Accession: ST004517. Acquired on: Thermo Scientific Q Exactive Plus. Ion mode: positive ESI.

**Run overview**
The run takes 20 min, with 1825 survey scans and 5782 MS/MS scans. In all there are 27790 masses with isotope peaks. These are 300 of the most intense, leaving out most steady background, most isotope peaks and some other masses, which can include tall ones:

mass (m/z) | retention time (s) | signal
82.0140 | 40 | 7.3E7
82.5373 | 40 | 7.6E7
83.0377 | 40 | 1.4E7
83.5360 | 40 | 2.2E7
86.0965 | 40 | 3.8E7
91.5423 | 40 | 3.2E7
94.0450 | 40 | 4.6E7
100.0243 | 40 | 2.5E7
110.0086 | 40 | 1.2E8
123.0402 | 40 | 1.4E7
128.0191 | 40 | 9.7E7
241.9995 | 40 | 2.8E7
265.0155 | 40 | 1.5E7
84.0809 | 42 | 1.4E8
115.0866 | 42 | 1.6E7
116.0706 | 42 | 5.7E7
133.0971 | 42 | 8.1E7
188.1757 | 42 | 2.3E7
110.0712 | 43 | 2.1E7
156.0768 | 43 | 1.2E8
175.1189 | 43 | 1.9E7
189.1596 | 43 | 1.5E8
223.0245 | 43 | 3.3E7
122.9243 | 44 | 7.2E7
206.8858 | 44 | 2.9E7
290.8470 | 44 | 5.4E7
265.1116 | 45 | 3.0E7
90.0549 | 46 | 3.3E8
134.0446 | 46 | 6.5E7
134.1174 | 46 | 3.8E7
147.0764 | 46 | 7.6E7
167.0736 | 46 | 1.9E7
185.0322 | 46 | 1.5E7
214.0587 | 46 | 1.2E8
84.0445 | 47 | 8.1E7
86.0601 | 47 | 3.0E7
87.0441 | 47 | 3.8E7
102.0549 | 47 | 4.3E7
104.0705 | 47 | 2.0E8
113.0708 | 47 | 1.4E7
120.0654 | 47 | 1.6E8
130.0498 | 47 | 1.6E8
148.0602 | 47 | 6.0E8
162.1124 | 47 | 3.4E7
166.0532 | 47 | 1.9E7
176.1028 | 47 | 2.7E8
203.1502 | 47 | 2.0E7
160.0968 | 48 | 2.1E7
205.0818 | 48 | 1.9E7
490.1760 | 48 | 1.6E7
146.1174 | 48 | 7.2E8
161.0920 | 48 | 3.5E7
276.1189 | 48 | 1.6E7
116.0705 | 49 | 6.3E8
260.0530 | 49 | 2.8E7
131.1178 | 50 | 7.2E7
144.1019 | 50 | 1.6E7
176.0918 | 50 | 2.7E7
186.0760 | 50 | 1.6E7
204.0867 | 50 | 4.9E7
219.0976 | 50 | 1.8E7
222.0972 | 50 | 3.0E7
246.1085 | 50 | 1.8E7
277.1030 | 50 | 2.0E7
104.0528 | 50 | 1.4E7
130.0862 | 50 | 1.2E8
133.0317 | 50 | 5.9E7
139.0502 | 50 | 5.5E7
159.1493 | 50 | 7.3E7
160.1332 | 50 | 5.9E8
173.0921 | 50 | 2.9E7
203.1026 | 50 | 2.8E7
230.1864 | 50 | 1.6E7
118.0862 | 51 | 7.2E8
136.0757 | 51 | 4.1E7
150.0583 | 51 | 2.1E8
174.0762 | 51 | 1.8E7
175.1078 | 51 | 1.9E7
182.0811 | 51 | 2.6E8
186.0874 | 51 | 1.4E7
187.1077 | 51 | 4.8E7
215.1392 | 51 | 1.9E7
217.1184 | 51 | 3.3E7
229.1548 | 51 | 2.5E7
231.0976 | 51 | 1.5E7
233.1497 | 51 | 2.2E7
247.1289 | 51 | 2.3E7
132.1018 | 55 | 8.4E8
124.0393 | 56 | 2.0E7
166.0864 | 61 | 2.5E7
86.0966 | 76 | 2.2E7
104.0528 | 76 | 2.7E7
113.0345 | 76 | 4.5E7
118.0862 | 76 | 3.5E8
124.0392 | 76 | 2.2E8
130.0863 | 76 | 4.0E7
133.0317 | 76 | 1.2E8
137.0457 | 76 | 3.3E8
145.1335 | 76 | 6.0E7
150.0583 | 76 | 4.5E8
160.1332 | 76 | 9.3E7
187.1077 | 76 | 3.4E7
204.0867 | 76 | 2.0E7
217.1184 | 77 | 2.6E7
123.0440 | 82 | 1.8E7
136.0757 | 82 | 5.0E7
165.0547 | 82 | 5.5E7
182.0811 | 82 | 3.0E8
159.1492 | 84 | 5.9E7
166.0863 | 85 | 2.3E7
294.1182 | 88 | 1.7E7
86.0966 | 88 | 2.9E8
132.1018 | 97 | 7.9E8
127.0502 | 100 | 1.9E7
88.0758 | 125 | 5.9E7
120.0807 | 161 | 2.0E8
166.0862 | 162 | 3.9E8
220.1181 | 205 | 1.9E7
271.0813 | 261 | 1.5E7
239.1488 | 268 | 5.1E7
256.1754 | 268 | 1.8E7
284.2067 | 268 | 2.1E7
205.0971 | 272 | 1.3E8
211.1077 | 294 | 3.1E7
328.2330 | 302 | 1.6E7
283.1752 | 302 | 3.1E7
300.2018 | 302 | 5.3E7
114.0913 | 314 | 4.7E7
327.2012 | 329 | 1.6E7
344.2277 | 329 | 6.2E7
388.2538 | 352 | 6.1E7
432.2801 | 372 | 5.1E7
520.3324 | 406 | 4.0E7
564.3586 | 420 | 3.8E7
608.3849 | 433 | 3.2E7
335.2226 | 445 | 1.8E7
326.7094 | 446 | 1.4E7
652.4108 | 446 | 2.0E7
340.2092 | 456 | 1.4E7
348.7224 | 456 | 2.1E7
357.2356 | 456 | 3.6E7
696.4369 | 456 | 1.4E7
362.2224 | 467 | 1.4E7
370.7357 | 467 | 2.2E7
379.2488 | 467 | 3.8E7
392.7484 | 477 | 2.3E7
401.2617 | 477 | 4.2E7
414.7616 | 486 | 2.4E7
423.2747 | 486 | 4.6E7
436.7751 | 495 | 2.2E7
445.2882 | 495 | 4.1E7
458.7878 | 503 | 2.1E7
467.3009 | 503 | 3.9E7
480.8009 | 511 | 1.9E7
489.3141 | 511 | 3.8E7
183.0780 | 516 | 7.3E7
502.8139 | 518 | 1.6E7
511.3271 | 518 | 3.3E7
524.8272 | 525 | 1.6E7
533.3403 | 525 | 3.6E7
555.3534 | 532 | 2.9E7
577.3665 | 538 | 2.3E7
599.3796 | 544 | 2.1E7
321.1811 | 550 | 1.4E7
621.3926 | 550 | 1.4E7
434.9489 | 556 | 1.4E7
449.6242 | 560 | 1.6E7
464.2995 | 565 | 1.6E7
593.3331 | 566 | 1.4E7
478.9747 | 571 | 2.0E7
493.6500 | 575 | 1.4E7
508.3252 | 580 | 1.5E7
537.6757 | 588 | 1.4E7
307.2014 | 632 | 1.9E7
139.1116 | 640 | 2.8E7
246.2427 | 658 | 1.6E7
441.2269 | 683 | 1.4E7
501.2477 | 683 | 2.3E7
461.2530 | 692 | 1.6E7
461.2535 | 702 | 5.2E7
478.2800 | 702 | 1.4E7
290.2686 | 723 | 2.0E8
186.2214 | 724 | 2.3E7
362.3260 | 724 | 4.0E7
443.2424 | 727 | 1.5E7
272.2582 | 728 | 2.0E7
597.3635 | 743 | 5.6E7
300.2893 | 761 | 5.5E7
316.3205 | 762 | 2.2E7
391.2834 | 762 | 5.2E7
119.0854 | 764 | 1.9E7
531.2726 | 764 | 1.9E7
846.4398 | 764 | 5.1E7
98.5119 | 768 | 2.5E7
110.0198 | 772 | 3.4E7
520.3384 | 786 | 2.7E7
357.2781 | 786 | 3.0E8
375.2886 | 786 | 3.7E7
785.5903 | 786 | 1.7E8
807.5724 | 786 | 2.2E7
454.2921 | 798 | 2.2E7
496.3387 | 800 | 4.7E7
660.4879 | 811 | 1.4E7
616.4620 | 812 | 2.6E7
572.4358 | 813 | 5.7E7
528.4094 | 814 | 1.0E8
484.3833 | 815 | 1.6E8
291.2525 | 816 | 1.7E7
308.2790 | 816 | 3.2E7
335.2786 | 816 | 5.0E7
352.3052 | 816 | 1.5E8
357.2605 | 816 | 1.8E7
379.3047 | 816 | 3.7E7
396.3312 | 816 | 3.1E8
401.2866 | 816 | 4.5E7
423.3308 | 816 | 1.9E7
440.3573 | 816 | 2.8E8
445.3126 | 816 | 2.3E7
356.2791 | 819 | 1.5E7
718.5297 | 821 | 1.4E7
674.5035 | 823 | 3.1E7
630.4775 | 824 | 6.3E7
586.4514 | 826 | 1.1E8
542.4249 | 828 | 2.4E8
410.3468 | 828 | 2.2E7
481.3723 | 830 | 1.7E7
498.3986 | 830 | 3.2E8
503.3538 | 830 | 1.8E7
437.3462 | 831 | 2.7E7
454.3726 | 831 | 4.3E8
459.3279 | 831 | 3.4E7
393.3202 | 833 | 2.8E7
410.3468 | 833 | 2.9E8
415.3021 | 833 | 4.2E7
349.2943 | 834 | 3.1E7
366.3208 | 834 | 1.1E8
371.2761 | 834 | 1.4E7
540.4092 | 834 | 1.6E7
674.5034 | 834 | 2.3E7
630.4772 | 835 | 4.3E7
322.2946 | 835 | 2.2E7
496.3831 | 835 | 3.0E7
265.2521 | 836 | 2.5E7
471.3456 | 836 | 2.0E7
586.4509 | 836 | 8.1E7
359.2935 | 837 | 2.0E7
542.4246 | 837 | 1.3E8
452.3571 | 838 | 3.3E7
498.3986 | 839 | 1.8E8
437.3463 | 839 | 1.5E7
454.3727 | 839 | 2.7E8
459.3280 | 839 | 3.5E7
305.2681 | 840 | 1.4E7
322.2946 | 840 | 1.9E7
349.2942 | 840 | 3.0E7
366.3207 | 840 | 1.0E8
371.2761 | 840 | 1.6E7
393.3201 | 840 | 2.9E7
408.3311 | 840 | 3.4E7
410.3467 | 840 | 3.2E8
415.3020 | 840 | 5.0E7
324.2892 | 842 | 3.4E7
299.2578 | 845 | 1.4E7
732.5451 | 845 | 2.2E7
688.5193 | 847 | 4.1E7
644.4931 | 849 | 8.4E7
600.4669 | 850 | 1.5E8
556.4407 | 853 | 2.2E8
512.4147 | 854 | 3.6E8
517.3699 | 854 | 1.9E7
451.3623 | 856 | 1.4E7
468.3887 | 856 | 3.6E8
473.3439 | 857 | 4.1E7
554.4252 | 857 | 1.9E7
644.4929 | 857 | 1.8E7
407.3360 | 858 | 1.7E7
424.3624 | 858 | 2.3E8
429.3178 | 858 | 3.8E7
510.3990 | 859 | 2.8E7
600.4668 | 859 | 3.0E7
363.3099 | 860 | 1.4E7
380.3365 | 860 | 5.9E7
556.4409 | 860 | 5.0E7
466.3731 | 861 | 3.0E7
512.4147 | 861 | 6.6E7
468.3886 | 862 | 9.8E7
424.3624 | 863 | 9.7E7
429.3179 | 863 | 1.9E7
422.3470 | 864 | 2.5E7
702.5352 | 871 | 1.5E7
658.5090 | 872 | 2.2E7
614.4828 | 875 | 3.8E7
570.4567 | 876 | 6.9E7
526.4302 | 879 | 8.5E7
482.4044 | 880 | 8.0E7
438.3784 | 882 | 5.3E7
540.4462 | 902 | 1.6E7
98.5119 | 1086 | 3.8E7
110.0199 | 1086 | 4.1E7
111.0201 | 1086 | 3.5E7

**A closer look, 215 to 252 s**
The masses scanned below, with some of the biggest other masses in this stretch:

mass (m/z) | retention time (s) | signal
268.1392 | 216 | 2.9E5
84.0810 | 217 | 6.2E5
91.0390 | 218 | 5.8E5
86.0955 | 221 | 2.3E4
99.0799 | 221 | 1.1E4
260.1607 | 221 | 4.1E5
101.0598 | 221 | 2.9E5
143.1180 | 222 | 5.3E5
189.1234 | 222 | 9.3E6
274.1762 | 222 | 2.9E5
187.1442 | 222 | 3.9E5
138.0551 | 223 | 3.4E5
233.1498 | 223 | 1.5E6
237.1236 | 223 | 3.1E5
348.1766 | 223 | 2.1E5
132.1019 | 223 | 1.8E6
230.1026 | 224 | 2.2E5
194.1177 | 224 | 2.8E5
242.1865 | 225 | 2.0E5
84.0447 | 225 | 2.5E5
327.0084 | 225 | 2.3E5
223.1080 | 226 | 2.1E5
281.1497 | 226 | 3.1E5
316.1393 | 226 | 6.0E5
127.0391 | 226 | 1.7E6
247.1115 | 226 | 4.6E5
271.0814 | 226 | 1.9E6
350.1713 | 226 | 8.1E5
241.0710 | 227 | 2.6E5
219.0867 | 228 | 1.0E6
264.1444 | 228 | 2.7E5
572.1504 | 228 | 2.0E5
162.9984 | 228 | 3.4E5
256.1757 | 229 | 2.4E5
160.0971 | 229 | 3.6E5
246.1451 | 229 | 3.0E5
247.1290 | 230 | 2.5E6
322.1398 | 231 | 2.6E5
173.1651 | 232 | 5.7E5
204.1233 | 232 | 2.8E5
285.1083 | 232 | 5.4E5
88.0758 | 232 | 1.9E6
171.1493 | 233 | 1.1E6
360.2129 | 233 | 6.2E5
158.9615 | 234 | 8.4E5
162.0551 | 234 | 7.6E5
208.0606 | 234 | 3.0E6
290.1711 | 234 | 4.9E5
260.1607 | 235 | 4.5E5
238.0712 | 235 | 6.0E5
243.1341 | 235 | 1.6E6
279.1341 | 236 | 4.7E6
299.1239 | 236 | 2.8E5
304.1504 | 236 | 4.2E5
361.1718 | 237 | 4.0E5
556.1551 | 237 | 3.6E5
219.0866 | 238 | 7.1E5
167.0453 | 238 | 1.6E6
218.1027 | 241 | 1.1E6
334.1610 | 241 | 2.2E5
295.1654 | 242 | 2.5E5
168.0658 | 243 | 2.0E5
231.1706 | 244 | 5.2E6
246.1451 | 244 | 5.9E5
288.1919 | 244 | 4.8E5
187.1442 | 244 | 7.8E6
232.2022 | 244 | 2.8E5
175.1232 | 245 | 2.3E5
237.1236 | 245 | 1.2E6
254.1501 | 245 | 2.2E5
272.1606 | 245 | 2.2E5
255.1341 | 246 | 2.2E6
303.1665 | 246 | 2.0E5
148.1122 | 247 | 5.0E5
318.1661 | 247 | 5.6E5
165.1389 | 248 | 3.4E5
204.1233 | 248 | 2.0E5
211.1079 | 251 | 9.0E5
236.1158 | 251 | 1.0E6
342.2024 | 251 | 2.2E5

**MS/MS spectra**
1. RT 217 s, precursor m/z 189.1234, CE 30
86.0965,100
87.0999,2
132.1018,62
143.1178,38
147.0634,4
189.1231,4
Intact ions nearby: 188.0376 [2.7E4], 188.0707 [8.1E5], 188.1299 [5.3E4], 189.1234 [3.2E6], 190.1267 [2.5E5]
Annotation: C8H17N2O3+; most likely C8H16N2O3 as [M+H]+. No structure assigned. Likely class: Carboxylic acids and derivatives.
Peak assignments: 189.1231: C8H17N2O3+ (precursor); 143.1178: C7H15N2O+ (loss of CH2O2); 132.1018: C6H14NO2+ (loss of C2H3NO); 86.0965: C5H12N+
Candidates for C8H16N2O3 [M+H]+, with the chance of each: Gly-Ile, CCC(C)C(NC(=O)CN)C(=O)O (0.16); Gly-Leu, CC(C)CC(NC(=O)CN)C(=O)O (0.12); not listed (0.72)

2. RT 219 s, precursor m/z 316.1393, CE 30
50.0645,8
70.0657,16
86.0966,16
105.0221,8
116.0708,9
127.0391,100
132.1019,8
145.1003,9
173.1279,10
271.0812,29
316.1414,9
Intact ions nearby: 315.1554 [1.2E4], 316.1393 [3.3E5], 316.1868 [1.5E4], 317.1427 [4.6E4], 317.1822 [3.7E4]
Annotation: Tentative formulas, best first: C14H22NO7+ 0.88. If C14H22NO7+: fragments: 271.0812 C12H15O7+, 145.1003 C11H13+, 127.0391 C6H7O3+. Losses from the precursor: C2H7N to 271.0812.

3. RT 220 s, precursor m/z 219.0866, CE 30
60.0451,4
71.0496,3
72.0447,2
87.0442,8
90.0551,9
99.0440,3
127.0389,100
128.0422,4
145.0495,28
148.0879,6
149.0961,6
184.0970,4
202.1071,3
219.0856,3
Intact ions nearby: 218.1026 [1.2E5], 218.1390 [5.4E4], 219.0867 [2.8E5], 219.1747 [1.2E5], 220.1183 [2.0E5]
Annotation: C9H15O6+; most likely C9H14O6 as [M+H]+. No structure assigned.
Peak assignments: 219.0856: C9H15O6+ (precursor); 145.0495: C6H9O4+ (loss of C3H6O2); 127.0389: C6H7O3+ (loss of C3H8O3); 87.0442: C4H7O2+

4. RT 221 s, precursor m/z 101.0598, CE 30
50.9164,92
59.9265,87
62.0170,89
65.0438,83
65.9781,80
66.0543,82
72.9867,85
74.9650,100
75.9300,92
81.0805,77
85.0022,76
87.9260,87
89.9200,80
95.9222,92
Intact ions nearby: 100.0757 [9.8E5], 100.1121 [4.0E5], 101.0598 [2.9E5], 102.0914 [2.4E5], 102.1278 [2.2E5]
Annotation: Ion formula probably C5H9O2+. This scan alone may not settle the call. Much of the strong signal is not assigned to this ion. The spectrum may be mixed.

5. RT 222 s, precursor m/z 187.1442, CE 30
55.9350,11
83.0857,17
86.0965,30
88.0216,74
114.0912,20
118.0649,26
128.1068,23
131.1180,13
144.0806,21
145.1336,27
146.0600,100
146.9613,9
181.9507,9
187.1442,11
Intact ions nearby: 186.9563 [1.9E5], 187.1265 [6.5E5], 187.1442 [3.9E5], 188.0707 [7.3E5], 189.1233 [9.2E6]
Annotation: Composition C9H19N2O2+; not identified further. Much of the strong signal is not assigned to this ion. The spectrum may be mixed.

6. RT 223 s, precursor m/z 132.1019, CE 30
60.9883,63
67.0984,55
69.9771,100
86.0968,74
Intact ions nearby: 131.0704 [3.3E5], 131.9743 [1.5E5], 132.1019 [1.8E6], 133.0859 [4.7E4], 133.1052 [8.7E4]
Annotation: Composition C6H14NO2+; not identified further. Possibly formed in the source. Much of the strong signal is not assigned to this ion.

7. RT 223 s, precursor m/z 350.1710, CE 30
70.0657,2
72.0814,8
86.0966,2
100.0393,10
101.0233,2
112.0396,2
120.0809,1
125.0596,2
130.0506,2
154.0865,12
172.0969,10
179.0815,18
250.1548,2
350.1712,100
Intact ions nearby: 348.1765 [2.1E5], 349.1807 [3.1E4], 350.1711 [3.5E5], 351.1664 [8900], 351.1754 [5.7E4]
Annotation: C17H24N3O5+; most likely C17H23N3O5 as [M+H]+. No structure assigned.
Peak assignments: 350.1712: C17H24N3O5+ (precursor); 250.1548: C13H20N3O2+; 179.0815: C9H11N2O2+; 172.0969: C8H14NO3+; 154.0865: C8H12NO2+; 130.0506: C5H8NO3+; 125.0596: C7H9O2+; 120.0809: C8H10N+; 112.0396: C5H6NO2+; 101.0233: C4H5O3+; 100.0393: C4H6NO2+; 86.0966: C5H12N+; 72.0814: C4H10N+; 70.0657: C4H8N+

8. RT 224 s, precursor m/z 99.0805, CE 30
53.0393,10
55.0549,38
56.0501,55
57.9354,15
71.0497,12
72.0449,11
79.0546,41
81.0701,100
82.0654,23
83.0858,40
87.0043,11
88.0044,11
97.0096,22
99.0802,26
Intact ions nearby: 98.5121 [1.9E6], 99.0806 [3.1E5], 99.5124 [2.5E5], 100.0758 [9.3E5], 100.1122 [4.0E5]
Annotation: C6H11O+; most likely C6H10O as [M+H]+. No structure assigned. The spectrum may be mixed.

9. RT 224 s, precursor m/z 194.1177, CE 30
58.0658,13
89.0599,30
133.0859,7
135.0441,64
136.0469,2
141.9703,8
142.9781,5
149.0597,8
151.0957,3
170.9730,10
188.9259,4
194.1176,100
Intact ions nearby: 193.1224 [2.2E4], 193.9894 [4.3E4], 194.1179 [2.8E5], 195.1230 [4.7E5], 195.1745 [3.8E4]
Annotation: Losses from the precursor: C2H7N to 149.0597, C3H9N to 135.0441. Low-mass fragments fit 89.0599 C4H9O2+, 58.0658 C3H8N+. Often a marker: 89.0599 (polyethylene glycol unit); isomers are possible.

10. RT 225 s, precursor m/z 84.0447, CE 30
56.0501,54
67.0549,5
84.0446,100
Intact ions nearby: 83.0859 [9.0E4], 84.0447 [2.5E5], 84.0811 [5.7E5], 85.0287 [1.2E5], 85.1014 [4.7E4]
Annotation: Composition C4H6NO+; not identified further. Possibly formed in the source.
Peak assignments: 84.0446: C4H6NO+ (precursor); 56.0501: C3H6N+ (loss of CO)

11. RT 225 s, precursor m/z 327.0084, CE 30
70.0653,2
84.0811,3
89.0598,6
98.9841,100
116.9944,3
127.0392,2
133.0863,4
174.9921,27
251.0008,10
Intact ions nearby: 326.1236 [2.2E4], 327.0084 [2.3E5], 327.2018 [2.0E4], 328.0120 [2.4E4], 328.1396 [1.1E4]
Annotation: Ion formula probably C9H19Cl3O4P+.
Candidates for C9H18Cl3O4P [M+H]+, with the chance of each: Tris(2-chloropropyl) phosphate, CC(Cl)COP(=O)(OCC(C)Cl)OCC(C)Cl (0.19); Tris(1-chloro-2-propyl)phosphate, CC(CCl)OP(=O)(OC(C)CCl)OC(C)CCl (0.17); bis(1-chloropropan-2-yl) 2-chloropropyl phosphate, CC(Cl)COP(=O)(OC(C)CCl)OC(C)CCl (0.06); 1-chloropropan-2-yl bis(2-chloropropyl) phosphate, CC(Cl)COP(=O)(OCC(C)Cl)OC(C)CCl (0.04); Tris(3-chloropropyl) phosphate, O=P(OCCCCl)(OCCCCl)OCCCCl (0.04); not listed (0.50)

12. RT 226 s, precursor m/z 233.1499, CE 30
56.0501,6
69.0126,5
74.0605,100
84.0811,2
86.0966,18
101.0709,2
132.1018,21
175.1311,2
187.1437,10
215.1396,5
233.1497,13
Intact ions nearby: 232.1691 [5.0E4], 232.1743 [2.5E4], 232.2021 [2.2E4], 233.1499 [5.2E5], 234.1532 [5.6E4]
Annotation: C10H21N2O4+; most likely C10H20N2O4 as [M+H]+. No structure assigned. Likely class: Carboxylic acids and derivatives.
Peak assignments: 233.1497: C10H21N2O4+ (precursor); 215.1396: C10H19N2O3+ (loss of H2O); 187.1437: C9H19N2O2+ (loss of CH2O2); 132.1018: C6H14NO2+; 86.0966: C5H12N+; 74.0605: C3H8NO+; 56.0501: C3H6N+

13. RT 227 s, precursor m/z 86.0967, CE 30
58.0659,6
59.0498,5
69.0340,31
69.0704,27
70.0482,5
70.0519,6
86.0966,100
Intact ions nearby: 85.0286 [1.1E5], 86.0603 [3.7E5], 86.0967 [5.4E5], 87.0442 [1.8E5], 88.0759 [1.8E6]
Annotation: Composition C5H12N+; not identified further. This scan alone may not settle the call.

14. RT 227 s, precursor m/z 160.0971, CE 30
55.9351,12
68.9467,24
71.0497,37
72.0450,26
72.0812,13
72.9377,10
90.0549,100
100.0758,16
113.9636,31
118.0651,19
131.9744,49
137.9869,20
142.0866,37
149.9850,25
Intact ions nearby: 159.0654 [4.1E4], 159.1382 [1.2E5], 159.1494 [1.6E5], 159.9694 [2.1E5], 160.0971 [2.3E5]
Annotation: C7H14NO3+; most likely C7H13NO3 as [M+H]+. No structure assigned.
Peak assignments: 142.0866: C7H12NO2+ (loss of H2O); 100.0758: C5H10NO+ (loss of C2H4O2); 90.0549: C3H8NO2+ (loss of C4H6O); 72.0812: C4H10N+ (loss of C3H4O3); 72.0450: C3H6NO+ (loss of C4H8O2); 71.0497: C4H7O+ (loss of C3H7NO2)

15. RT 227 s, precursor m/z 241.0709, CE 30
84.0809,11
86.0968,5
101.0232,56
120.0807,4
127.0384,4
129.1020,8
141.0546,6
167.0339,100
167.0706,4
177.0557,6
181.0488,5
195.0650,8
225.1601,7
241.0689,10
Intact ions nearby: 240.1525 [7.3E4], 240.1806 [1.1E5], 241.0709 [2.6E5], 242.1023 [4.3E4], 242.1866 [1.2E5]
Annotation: Low-mass fragments fit 141.0546 C7H9O3+, 101.0232 C4H5O3+.

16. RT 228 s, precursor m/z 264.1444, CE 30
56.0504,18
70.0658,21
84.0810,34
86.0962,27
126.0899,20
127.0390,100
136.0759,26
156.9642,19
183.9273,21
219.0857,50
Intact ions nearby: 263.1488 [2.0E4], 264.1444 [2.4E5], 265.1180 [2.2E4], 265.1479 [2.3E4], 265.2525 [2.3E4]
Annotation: Losses from the precursor: C2H7N to 219.0857, C6H12O6 to 84.0810. Low-mass fragments fit 86.0962 C5H12N+, 84.0810 C5H10N+, 70.0658 C4H8N+. Often a marker: 86.0962 (leucine or isoleucine immonium), 84.0810 (lysine or pipecolate immonium), 70.0658 (proline immonium); isomers are possible.

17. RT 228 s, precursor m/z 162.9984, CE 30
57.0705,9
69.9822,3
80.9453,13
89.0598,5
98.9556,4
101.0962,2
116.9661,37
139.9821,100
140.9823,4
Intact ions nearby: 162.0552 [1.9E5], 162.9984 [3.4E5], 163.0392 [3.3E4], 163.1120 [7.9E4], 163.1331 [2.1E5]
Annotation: Reads as inorganic or metal-containing ion. The spectrum may be mixed.

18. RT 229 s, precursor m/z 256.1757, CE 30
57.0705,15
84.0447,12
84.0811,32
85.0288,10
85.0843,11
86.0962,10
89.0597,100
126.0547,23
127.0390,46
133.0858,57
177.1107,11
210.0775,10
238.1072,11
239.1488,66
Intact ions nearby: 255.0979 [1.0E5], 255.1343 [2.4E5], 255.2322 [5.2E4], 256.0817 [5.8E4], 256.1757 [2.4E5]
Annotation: Composition C10H26NO6+; not identified further.
Peak assignments: 239.1488: C10H23O6+ (loss of NH3); 127.0390: C6H7O3+; 89.0597: C4H9O2+; 85.0288: C4H5O2+; 57.0705: C4H9+

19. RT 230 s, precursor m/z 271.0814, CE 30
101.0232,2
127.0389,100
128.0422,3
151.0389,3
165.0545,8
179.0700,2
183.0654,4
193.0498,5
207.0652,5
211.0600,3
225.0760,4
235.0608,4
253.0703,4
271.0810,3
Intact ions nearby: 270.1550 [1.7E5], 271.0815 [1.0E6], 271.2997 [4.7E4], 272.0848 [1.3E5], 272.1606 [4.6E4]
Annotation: Composition C12H15O7+; not identified further.
Peak assignments: 271.0810: C12H15O7+ (precursor); 253.0703: C12H13O6+ (loss of H2O); 235.0608: C12H11O5+ (loss of 2 H2O); 225.0760: C11H13O5+ (loss of CH2O2); 207.0652: C11H11O4+ (loss of CH2O2 + H2O); 193.0498: C10H9O4+ (loss of C2H6O3); 165.0545: C9H9O3+; 127.0389: C6H7O3+

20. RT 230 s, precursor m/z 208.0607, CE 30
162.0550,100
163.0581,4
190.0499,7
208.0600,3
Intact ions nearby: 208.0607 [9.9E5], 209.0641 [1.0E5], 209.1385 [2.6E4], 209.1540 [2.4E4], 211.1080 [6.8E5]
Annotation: Composition C10H10NO4+; not identified further.
Peak assignments: 208.0600: C10H10NO4+ (precursor); 190.0499: C10H8NO3+ (loss of H2O); 162.0550: C9H8NO2+ (loss of CH2O2)

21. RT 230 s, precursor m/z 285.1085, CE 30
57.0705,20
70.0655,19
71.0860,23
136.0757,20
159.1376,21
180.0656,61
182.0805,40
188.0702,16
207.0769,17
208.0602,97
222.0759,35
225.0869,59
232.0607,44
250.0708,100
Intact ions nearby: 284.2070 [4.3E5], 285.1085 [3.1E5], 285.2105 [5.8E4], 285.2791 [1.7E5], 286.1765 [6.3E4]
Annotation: Composition C12H17N2O6+; not identified further.
Peak assignments: 250.0708: C12H12NO5+ (loss of H2O + NH3); 232.0607: C12H10NO4+ (loss of 2 H2O + NH3); 225.0869: C10H13N2O4+ (loss of C2H4O2); 222.0759: C11H12NO4+ (loss of CH5NO2); 208.0602: C10H10NO4+ (loss of C2H7NO2); 207.0769: C10H11N2O3+ (loss of C2H6O3); 188.0702: C11H10NO2+; 182.0805: C9H12NO3+; 180.0656: C9H10NO3+; 136.0757: C8H10NO+; 71.0860: C5H11+; 70.0655: C4H8N+; 57.0705: C4H9+

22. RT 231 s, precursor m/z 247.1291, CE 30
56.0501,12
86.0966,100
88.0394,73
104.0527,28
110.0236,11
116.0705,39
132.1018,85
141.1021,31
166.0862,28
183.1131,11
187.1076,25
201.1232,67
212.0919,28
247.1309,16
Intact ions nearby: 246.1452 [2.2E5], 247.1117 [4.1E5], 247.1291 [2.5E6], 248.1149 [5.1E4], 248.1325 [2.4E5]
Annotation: [M+H]+ of aspartylleucine (C10H18N2O5); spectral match. CC(C)CC(NC(=O)C(N)CC(=O)O)C(=O)O No standard was run, so an isomer is possible. Class: Organic acids and derivatives > Carboxylic acids and derivatives.
Peak assignments: 247.1309: C10H19N2O5+ (precursor); 212.0919: C10H14NO4+ (loss of H2O + NH3); 201.1232: C9H17N2O3+ (loss of CH2O2); 187.1076: C8H15N2O3+ (loss of C2H4O2); 183.1131: C9H15N2O2+ (loss of CH2O2 + H2O); 166.0862: C9H12NO2+; 141.1021: C7H13N2O+; 132.1018: C6H14NO2+; 116.0705: C5H10NO2+; 110.0236: C5H4NO2+; 88.0394: C3H6NO2+; 86.0966: C5H12N+; 56.0501: C3H6N+

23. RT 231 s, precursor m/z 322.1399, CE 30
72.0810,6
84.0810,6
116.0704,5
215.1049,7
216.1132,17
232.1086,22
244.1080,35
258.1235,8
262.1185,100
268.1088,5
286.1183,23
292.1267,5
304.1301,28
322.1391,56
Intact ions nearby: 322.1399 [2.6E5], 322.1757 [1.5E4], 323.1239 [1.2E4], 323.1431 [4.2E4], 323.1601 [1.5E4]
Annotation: C15H20N3O5+; most likely C15H19N3O5 as [M+H]+. No structure assigned.
Peak assignments: 322.1391: C15H20N3O5+ (precursor); 304.1301: C15H18N3O4+ (loss of H2O); 286.1183: C15H16N3O3+ (loss of 2 H2O); 268.1088: C15H14N3O2+ (loss of 3 H2O); 262.1185: C13H16N3O3+ (loss of C2H4O2); 258.1235: C14H16N3O2+ (loss of CH2O2 + H2O); 244.1080: C13H14N3O2+ (loss of C2H6O3); 232.1086: C12H14N3O2+ (loss of C3H6O3); 216.1132: C12H14N3O+; 116.0704: C5H10NO2+; 84.0810: C5H10N+; 72.0810: C4H10N+

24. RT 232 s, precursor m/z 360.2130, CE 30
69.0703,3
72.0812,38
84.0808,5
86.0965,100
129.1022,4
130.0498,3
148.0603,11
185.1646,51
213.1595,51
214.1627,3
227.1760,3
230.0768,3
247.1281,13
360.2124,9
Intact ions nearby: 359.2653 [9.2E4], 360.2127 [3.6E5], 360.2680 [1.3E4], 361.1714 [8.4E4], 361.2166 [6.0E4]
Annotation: C16H30N3O6+; most likely C16H29N3O6 as [M+H]+. No structure assigned. Likely class: Polypeptides.
Peak assignments: 360.2124: C16H30N3O6+ (precursor); 247.1281: C10H19N2O5+; 213.1595: C11H21N2O2+; 185.1646: C10H21N2O+; 148.0603: C5H10NO4+; 129.1022: C6H13N2O+; 86.0965: C5H12N+; 84.0808: C5H10N+; 72.0812: C4H10N+
Candidates for C16H29N3O6 [M+H]+, with the chance of each: Ile-Val-Glu, CCC(C)C(N)C(=O)NC(C(=O)NC(CCC(=O)O)C(=O)O)C(C)C (0.48); Leu-Val-Glu, CC(C)CC(N)C(=O)NC(C(=O)NC(CCC(=O)O)C(=O)O)C(C)C (0.06); Val-Ile-Glu, CCC(C)C(NC(=O)C(N)C(C)C)C(=O)NC(CCC(=O)O)C(=O)O (0.04); not listed (0.42)

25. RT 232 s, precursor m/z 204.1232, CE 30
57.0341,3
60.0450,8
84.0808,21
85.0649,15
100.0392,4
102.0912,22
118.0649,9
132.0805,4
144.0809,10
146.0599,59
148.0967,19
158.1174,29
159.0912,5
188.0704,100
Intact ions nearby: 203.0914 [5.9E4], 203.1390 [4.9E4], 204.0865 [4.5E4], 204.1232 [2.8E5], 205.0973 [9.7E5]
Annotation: Ion formula probably C9H18NO4+. Much of the strong signal is not assigned to this ion.

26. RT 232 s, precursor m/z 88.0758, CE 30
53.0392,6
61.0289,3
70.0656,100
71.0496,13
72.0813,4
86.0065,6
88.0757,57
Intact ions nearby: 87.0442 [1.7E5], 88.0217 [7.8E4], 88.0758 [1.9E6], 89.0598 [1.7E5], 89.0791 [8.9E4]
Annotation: C4H10NO+; most likely C4H9NO as [M+H]+. No structure assigned.
Peak assignments: 88.0757: C4H10NO+ (precursor); 71.0496: C4H7O+ (loss of NH3); 70.0656: C4H8N+ (loss of H2O); 53.0392: C4H5+ (loss of H2O + NH3)
Candidates for C4H9NO [M+H]+, with the chance of each: 3-iminobutan-2-ol, CC(=N)C(C)O (0.13); 4-iminobutan-2-ol, CC(O)CC=N (0.08); 4-iminobutan-1-ol, N=CCCCO (0.05); not listed (0.74)

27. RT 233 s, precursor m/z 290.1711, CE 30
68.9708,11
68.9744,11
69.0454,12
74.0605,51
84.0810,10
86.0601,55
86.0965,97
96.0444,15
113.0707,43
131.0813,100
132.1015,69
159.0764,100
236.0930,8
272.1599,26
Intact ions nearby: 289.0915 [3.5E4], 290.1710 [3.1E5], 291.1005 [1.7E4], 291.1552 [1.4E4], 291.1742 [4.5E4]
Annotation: C12H24N3O5+; most likely C12H23N3O5 as [M+H]+. No structure assigned. Likely class: Carboxylic acids and derivatives.
Peak assignments: 272.1599: C12H22N3O4+ (loss of H2O); 159.0764: C6H11N2O3+; 132.1015: C6H14NO2+; 131.0813: C5H11N2O2+; 113.0707: C5H9N2O+; 96.0444: C5H6NO+; 86.0965: C5H12N+; 86.0601: C4H8NO+; 84.0810: C5H10N+; 74.0605: C3H8NO+; 69.0454: C3H5N2+
Candidates for C12H23N3O5 [M+H]+, with the chance of each: Gly-Thr-Leu, CC(C)CC(NC(=O)C(NC(=O)CN)C(C)O)C(=O)O (0.12); Ser-Ala-Leu, CC(C)CC(NC(=O)C(C)NC(=O)C(N)CO)C(=O)O (0.03); not listed (0.85)

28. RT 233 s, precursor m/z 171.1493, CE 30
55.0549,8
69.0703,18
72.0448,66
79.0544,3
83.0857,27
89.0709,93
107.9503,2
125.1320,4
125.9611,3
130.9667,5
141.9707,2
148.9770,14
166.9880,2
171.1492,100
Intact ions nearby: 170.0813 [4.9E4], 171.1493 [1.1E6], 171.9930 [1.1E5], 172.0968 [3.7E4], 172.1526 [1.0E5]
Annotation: C9H19N2O+; most likely C9H18N2O as [M+H]+. No structure assigned.
Peak assignments: 171.1492: C9H19N2O+ (precursor); 89.0709: C3H9N2O+ (loss of C6H10); 83.0857: C6H11+ (loss of C3H8N2O); 72.0448: C3H6NO+ (loss of C6H13N); 69.0703: C5H9+; 55.0549: C4H7+
Candidates for C9H18N2O [M+H]+, with the chance of each: 3-Cyclohexyl-1,1-dimethylurea, CN(C)C(=O)NC1CCCCC1 (0.27); not listed (0.73)

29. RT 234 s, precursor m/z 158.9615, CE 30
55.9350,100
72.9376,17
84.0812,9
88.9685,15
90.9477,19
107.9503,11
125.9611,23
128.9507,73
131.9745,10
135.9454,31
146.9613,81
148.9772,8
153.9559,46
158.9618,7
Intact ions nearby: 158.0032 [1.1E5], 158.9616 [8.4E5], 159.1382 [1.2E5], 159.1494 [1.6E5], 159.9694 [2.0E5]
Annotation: Reads as salt cluster ion.

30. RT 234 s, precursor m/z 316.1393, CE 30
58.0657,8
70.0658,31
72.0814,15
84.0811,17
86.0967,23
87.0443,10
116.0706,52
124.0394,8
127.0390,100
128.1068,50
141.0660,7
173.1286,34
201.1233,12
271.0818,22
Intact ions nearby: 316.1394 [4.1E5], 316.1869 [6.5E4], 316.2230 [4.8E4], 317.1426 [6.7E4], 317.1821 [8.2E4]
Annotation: Ion formula probably C14H22NO7+. This spectrum alone may not be enough to confirm it.
Peak assignments: 271.0818: C12H15O7+ (loss of C2H7N); 127.0390: C6H7O3+; 87.0443: C4H7O2+

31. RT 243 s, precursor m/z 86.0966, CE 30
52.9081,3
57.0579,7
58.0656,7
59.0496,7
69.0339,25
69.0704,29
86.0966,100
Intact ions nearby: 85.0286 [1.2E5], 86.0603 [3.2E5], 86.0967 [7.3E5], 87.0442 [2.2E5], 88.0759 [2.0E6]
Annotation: Composition C5H12N+; not identified further. Possibly formed in the source.
Peak assignments: 86.0966: C5H12N+ (precursor); 69.0704: C5H9+ (loss of NH3); 58.0656: C3H8N+ (loss of C2H4)

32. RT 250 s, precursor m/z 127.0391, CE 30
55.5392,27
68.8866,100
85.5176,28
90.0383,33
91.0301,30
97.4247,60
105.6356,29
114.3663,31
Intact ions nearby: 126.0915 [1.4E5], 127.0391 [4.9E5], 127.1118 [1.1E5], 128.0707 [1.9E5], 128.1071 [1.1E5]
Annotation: Ion formula probably C6H7O3+. Much of the strong signal is not assigned to this ion.

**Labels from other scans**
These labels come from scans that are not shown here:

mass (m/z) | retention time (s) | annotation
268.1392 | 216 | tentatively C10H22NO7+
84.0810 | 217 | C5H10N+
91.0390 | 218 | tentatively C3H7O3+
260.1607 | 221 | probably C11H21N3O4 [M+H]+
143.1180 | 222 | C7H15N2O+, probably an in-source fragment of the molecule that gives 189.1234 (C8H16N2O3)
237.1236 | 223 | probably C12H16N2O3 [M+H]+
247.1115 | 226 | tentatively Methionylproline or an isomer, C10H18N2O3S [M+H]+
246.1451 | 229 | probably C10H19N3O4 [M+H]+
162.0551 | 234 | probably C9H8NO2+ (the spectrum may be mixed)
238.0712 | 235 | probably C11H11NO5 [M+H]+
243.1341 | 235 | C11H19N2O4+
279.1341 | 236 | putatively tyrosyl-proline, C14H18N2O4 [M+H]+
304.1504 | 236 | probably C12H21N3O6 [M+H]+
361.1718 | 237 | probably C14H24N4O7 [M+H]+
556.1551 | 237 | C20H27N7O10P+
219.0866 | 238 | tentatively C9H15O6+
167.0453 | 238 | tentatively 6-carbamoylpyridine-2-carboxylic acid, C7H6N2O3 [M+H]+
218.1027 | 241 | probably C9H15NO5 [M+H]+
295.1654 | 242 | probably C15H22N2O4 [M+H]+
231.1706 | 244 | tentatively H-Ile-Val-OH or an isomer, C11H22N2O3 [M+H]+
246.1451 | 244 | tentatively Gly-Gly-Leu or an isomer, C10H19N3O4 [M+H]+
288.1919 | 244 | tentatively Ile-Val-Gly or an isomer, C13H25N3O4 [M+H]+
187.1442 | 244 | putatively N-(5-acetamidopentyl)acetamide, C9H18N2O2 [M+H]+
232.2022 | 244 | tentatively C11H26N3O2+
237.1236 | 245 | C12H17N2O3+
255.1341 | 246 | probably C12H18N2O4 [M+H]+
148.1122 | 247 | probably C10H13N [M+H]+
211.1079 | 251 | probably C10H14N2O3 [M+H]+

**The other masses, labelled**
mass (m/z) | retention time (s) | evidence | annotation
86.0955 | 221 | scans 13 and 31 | probably C5H12N+
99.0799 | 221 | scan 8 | probably C6H10O [M+H]+ (the spectrum may be mixed)
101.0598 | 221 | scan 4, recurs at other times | tentatively C5H9O2+ (the spectrum may be mixed) (perhaps background, or a peak's tail)
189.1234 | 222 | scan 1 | probably C8H16N2O3 [M+H]+
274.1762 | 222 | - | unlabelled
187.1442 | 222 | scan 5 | probably C9H19N2O2+ (the spectrum may be mixed)
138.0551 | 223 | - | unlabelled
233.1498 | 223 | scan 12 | probably C10H20N2O4 [M+H]+
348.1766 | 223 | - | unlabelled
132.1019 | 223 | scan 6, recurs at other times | probably C6H14NO2+ (the spectrum may be mixed) (perhaps background, or a peak's tail)
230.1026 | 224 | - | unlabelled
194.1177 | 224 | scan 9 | unlabelled
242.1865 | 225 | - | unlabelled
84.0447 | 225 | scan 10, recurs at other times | C4H6NO+ (perhaps background, or a peak's tail)
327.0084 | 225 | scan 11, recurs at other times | tentatively C9H19Cl3O4P+ (perhaps background, or a peak's tail)
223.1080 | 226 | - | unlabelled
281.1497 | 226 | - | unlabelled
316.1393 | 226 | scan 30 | tentatively C14H22NO7+
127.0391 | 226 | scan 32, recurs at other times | tentatively C6H7O3+ (the spectrum may be mixed) (perhaps background, or a peak's tail)
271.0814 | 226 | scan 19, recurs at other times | C12H15O7+ (perhaps background, or a peak's tail)
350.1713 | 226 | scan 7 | probably C17H23N3O5 [M+H]+
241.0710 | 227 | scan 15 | unlabelled
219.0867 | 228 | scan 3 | probably C9H14O6 [M+H]+
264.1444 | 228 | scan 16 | unlabelled
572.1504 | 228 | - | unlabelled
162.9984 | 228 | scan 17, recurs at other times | probably an inorganic or metal-containing ion (perhaps background, or a peak's tail)
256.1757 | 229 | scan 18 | C10H26NO6+
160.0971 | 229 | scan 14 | probably C7H13NO3 [M+H]+
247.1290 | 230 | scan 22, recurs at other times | putatively aspartylleucine or an isomer, C10H18N2O5 [M+H]+ (perhaps background, or a peak's tail)
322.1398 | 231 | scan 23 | probably C15H19N3O5 [M+H]+
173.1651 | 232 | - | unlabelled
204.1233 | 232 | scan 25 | tentatively C9H18NO4+ (the spectrum may be mixed)
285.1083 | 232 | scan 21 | C12H17N2O6+
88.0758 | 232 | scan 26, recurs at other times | probably C4H9NO [M+H]+ (perhaps background, or a peak's tail)
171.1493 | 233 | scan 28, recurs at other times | probably C9H18N2O [M+H]+ (perhaps background, or a peak's tail)
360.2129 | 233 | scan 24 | probably C16H29N3O6 [M+H]+
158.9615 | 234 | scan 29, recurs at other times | probably a salt cluster ion (perhaps background, or a peak's tail)
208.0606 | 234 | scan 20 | C10H10NO4+
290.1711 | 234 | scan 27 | probably C12H23N3O5 [M+H]+
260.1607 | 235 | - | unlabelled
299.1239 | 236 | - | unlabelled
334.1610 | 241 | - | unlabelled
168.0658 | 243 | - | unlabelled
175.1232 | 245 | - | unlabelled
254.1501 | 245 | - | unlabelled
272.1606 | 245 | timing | probably [M+NH4]+ of the molecule that gives 255.1341 (C12H18N2O4)
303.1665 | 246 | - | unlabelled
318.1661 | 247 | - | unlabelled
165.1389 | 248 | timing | probably [M+NH4]+ of the molecule that gives 148.1122 (C10H13N)
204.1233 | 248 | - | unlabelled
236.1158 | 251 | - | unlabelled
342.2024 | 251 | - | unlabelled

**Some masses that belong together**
- At 222 s, 2 masses probably come from one molecule, C8H16N2O3: 189.1234 [M+H]+ and 143.1180 fragment.
- At 246 s, 2 masses probably come from one molecule, C12H18N2O4: 255.1341 [M+H]+ and 272.1606 [M+NH4]+.
- At 247 s, 2 masses probably come from one molecule, C10H13N: 148.1122 [M+H]+ and 165.1389 [M+NH4]+.